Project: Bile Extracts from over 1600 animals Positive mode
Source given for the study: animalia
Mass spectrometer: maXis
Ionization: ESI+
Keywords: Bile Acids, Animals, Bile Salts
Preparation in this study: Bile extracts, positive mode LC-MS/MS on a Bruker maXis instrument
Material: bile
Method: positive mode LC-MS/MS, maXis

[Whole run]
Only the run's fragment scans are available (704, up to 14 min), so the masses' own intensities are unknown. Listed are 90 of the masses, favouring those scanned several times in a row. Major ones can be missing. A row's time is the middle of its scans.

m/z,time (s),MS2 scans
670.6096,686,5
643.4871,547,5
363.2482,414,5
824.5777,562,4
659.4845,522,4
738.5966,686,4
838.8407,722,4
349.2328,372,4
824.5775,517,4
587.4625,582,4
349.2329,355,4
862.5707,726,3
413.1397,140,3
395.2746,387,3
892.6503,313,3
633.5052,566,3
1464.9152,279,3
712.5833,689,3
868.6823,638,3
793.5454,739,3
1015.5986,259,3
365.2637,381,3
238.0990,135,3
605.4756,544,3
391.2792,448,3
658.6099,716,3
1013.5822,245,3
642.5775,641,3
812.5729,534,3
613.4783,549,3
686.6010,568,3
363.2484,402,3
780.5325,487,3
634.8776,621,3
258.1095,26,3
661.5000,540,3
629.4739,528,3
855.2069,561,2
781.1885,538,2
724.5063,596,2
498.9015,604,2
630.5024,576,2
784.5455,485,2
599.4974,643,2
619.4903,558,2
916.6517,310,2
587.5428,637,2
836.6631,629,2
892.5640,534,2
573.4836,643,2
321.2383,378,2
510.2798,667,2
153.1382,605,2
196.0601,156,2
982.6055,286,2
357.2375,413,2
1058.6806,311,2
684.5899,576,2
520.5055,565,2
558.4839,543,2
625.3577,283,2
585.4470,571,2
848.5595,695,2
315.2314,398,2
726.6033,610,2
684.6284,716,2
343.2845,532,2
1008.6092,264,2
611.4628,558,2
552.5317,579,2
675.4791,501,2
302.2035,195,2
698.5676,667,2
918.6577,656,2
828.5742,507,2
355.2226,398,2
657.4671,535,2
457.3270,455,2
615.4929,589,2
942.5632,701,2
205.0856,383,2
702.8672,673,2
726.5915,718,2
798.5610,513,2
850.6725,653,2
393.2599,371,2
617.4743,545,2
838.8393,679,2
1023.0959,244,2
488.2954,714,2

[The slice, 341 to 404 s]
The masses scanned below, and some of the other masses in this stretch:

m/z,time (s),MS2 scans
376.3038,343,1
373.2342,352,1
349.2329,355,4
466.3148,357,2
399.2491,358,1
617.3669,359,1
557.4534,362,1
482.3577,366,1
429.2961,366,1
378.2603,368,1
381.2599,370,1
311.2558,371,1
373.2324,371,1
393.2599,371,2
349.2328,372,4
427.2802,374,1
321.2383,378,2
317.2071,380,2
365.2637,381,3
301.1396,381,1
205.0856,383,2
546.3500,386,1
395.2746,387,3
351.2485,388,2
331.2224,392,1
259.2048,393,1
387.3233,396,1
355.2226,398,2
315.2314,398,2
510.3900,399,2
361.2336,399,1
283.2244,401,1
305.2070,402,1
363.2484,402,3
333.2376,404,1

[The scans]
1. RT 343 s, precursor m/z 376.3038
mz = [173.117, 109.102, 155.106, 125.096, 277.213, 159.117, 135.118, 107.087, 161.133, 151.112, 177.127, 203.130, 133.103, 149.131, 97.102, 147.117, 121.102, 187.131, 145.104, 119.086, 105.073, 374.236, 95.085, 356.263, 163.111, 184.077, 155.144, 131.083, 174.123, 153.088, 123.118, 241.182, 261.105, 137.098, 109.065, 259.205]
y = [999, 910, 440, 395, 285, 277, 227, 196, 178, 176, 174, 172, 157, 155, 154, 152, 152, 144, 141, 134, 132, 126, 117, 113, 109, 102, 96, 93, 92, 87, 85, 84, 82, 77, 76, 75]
C20H42NO5+; most likely C20H38O5 as [M+NH4]+. No structure assigned.
Assigned peaks: 95.085 C7H11+ | 97.102 C7H13+ | 109.065 C7H9O+ | 109.102 C8H13+ | 119.086 C9H11+ | 121.102 C9H13+ | 123.118 C9H15+ | 125.096 C8H13O+ | 135.118 C10H15+ | 147.117 C11H15+ | 151.112 C10H15O+ | 155.106 C9H15O2+ | 155.144 C10H19O+ | 159.117 C12H15+ | 161.133 C12H17+ | 163.111 C11H15O+ | 173.117 C9H17O3+ | 177.127 C12H17O+ | 259.205 C18H27O+

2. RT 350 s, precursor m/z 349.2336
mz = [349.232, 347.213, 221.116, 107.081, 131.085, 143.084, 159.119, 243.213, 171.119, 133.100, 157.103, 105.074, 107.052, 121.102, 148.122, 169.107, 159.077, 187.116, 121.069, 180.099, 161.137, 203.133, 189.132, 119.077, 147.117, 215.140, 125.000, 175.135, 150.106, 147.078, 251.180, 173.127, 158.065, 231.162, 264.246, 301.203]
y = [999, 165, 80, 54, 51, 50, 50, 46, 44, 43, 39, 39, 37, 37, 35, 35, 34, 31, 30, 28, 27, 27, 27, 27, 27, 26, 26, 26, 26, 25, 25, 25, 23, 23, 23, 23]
By mass alone: 147.117 C11H15+, 121.102 C9H13+, 107.081 C3H11N2O2+. No confident formula. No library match.

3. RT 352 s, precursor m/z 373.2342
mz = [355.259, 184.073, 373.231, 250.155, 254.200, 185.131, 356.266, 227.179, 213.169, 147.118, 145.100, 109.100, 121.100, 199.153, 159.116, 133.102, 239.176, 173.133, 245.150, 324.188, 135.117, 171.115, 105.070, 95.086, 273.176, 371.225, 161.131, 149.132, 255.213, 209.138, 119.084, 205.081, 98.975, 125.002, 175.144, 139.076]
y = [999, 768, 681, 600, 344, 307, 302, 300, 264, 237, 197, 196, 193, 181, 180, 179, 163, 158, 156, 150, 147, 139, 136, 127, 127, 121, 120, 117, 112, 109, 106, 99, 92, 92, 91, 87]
Precursor loses C6H10O4 to 227.179. By mass alone: 173.133 C13H17+, 135.117 C10H15+, 133.102 C10H13+, 105.070 C8H9+, 95.086 C7H11+. No confident formula. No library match.

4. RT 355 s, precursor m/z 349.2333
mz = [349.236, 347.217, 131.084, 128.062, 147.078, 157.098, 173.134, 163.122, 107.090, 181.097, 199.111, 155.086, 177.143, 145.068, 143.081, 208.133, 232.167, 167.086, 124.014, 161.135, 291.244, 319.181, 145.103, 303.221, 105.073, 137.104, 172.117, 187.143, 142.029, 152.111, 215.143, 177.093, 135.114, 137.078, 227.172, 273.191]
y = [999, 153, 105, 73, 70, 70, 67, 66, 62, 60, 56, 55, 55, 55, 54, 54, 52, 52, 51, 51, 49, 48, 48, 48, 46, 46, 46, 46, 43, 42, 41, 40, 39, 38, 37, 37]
No confident formula. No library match.

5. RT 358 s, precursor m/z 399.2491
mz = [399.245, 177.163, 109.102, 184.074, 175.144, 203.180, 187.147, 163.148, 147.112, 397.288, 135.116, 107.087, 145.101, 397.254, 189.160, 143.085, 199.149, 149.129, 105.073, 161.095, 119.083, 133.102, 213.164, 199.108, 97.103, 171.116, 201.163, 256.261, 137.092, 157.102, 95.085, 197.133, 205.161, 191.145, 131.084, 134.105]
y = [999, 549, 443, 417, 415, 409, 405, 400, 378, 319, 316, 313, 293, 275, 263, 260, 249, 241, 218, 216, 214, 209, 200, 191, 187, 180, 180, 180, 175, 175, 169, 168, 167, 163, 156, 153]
By mass alone: 163.148 C12H19+, 157.102 C12H13+, 145.101 C11H13+, 133.102 C10H13+, 109.102 C8H13+. No confident formula. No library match.

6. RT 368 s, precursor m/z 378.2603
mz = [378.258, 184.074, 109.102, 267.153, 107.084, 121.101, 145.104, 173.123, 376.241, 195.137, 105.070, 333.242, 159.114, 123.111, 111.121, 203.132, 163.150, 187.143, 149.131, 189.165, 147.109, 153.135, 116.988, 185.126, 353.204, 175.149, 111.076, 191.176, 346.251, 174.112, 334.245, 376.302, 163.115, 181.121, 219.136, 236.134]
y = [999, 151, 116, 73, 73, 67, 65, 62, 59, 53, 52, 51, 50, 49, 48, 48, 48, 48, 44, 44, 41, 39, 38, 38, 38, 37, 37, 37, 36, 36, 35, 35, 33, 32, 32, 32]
Precursor loses CH3NO to 333.242. By mass alone: 121.101 C9H13+, 109.102 C8H13+, 105.070 C8H9+. No confident formula. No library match.

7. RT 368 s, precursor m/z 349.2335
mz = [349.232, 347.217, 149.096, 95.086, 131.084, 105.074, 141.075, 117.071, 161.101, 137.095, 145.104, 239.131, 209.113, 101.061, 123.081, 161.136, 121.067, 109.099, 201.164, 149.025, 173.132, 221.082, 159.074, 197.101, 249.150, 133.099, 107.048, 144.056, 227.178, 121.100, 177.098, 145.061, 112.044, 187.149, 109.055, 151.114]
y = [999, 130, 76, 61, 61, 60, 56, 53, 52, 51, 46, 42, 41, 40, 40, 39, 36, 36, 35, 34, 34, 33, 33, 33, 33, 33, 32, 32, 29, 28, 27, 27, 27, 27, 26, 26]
By mass alone: 95.086 C7H11+. No confident formula. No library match.

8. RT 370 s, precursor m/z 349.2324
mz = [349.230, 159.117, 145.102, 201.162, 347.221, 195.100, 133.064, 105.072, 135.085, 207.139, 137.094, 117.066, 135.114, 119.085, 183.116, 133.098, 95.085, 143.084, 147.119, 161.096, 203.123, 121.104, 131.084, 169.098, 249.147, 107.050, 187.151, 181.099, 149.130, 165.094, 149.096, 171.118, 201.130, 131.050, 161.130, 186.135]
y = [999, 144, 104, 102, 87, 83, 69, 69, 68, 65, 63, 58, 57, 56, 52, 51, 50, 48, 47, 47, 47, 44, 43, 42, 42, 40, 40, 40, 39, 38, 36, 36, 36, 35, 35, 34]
By mass alone: 159.117 C12H15+, 145.102 C11H13+, 107.050 C7H7O+. No confident formula. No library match.

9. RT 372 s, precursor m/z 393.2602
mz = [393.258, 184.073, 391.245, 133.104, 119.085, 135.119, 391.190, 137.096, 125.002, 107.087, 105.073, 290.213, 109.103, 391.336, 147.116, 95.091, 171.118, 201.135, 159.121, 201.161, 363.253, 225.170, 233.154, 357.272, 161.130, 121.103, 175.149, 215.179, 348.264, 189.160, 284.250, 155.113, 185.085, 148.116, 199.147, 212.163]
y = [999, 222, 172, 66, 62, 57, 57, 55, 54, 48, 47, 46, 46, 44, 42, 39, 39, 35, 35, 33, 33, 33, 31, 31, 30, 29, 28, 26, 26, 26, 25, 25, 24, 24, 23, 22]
Precursor loses CH2O to 363.253. By mass alone: 171.118 C13H15+, 119.085 C9H11+, 107.087 C8H11+. No confident formula. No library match.

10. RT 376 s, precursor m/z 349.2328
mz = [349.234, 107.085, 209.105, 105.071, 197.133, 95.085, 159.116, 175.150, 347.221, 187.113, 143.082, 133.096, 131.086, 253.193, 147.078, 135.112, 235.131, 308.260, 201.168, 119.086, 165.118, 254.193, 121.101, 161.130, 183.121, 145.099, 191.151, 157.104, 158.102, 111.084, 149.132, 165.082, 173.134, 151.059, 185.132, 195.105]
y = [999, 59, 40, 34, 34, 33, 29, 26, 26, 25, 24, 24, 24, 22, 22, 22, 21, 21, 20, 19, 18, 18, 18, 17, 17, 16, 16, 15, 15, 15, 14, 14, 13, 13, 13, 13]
By mass alone: 135.112 C5H15N2O2+, 133.096 C5H13N2O2+, 131.086 C10H11+, 121.101 C9H13+, 119.086 C9H11+, 107.085 C8H11+, 105.071 C8H9+. Formula candidates: C16H33N2O6+ 0.10. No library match.

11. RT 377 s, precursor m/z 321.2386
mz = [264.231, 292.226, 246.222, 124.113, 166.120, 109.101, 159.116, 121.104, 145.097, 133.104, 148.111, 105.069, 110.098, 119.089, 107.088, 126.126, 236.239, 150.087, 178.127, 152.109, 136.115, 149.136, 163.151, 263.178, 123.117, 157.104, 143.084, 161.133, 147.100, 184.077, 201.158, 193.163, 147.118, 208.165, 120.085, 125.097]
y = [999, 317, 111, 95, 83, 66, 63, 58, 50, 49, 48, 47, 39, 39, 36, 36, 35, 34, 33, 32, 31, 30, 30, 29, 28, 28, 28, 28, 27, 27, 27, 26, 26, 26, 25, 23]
Ion formula probably C20H33O3+. This scan alone may not settle the call. Some main peaks are unassigned, so the spectrum may be mixed.

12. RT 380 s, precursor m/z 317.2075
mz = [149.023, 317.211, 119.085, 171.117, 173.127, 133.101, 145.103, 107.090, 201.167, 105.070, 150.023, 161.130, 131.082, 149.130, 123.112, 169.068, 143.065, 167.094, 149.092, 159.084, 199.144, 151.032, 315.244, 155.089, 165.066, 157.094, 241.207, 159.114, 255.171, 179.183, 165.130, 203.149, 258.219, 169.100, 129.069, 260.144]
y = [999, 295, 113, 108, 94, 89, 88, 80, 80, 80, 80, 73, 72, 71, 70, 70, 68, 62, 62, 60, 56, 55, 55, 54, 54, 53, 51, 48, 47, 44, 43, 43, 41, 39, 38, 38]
C18H30NaO3+; most likely C18H30O3 as [M+Na]+. No structure assigned.

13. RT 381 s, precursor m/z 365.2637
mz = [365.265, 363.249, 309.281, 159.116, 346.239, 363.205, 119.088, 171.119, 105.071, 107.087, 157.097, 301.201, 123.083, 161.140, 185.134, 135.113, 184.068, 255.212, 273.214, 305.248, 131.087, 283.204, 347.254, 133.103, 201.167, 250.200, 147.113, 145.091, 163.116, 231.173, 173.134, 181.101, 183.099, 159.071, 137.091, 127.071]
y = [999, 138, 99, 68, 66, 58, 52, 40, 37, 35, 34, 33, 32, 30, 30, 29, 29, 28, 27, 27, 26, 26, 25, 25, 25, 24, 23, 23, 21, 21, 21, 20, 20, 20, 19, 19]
Ion formula probably C22H37O4+. This scan alone may not settle the call.

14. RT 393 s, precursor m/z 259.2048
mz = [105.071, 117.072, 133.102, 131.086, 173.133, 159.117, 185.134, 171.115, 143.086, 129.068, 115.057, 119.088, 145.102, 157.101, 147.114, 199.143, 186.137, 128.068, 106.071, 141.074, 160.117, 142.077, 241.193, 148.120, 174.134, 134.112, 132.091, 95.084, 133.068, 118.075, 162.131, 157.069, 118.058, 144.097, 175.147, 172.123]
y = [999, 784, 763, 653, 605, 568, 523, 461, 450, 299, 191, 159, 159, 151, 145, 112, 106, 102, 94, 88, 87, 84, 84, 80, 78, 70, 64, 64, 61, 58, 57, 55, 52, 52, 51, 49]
Composition C18H27O+; not identified further.
Assigned peaks: 105.071 C8H9+ | 131.086 C10H11+ | 133.102 C10H13+ | 143.086 C11H11+ | 145.102 C11H13+ | 157.101 C12H13+ | 159.117 C12H15+ | 173.133 C13H17+ loss of C5H10O | 175.147 C13H19+ loss of C5H8O

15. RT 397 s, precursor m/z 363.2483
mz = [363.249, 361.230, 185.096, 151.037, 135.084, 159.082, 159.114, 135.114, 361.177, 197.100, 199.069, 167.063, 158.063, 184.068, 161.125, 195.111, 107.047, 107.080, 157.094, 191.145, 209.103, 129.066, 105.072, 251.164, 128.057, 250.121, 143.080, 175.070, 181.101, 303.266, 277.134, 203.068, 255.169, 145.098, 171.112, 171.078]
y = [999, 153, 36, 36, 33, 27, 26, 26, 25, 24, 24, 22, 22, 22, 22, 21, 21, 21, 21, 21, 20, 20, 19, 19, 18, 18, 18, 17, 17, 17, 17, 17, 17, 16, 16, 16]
Composition C20H36NaO4+; not identified further. This ion alone may not settle the call.

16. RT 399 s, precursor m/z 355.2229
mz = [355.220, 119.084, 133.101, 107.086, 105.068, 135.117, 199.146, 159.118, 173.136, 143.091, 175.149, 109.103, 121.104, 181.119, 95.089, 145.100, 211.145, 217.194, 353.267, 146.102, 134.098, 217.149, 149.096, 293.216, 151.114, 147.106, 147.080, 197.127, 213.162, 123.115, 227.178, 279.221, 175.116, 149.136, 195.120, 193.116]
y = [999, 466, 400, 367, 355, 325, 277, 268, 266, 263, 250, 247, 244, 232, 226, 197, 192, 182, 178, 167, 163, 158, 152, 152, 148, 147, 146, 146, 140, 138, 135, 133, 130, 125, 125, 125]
By mass alone: 159.118 C12H15+, 135.117 C10H15+, 133.101 C10H13+, 107.086 C8H11+. Formula candidates: C21H32NaO3+ 0.09. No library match.

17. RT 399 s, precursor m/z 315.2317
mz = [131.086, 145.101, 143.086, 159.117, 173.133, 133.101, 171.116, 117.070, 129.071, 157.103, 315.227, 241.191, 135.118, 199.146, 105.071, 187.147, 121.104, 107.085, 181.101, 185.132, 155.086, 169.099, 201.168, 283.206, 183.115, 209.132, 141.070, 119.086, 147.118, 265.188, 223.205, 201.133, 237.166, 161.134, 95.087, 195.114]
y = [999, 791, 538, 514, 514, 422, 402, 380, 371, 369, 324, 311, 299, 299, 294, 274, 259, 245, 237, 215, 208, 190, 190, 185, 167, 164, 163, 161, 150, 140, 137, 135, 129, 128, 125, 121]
Tentatively the lipid FA 20:5;O methyl ester (C21H32O3, [M+H-H2O]+).
Assigned peaks: 95.087 C7H11+ | 105.071 C8H9+ | 107.085 C8H11+ | 117.070 C9H9+ | 119.086 C9H11+ | 131.086 C10H11+ | 133.101 C10H13+ | 135.118 C10H15+ | 141.070 C11H9+ | 143.086 C11H11+ | 145.101 C11H13+ | 147.118 C11H15+ | 155.086 C12H11+ | 159.117 C12H15+ | 161.134 C12H17+ | 171.116 C13H15+ | 173.133 C13H17+ | 183.115 C14H15+ | 185.132 C14H17+ | 187.147 C14H19+ | 223.205 C15H27O+ loss of C6H4O | 237.166 C18H21+ | 283.206 C20H27O+ loss of CH4O

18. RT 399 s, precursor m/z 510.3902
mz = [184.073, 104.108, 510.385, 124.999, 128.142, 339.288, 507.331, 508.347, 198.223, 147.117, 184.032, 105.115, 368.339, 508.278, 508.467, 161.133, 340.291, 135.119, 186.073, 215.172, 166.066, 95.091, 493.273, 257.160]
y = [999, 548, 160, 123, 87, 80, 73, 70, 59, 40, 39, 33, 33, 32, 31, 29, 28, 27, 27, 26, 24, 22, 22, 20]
Tentatively the lipid LPC O-18:0 (C26H56NO6P, [M+H]+).
Assigned peaks: 104.108 C5H14NO+ | 124.999 C2H6O4P+ | 128.142 C8H18N+ | 147.117 C11H15+ | 184.073 C5H15NO4P+ | 198.223 C13H28N+

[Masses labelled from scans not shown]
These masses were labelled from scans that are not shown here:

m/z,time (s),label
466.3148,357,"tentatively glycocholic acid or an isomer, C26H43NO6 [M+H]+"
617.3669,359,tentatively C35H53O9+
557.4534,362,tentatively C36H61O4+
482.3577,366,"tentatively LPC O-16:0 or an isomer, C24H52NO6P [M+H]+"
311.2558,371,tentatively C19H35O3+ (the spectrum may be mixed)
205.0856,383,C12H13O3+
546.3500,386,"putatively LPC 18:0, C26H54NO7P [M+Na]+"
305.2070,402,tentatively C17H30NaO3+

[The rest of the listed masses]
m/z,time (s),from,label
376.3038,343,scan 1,probably C20H38O5 [M+NH4]+
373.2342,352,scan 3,unlabelled
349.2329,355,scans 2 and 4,unlabelled
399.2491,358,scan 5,unlabelled
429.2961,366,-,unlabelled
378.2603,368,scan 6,unlabelled
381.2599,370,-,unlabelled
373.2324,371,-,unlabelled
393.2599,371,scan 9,unlabelled
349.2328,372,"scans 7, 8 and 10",unlabelled
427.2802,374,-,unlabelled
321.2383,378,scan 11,tentatively C20H33O3+ (the spectrum may be mixed)
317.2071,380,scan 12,probably C18H30O3 [M+Na]+
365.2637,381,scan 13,tentatively C22H37O4+
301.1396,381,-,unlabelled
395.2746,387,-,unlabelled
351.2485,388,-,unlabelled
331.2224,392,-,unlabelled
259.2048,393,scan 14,C18H27O+
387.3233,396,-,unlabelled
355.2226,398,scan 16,unlabelled
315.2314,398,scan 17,"tentatively FA 20:5;O methyl ester, C21H32O3 [M+H-H2O]+"
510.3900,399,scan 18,"tentatively LPC O-18:0, C26H56NO6P [M+H]+"
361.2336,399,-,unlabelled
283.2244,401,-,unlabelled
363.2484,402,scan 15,probably C20H36NaO4+
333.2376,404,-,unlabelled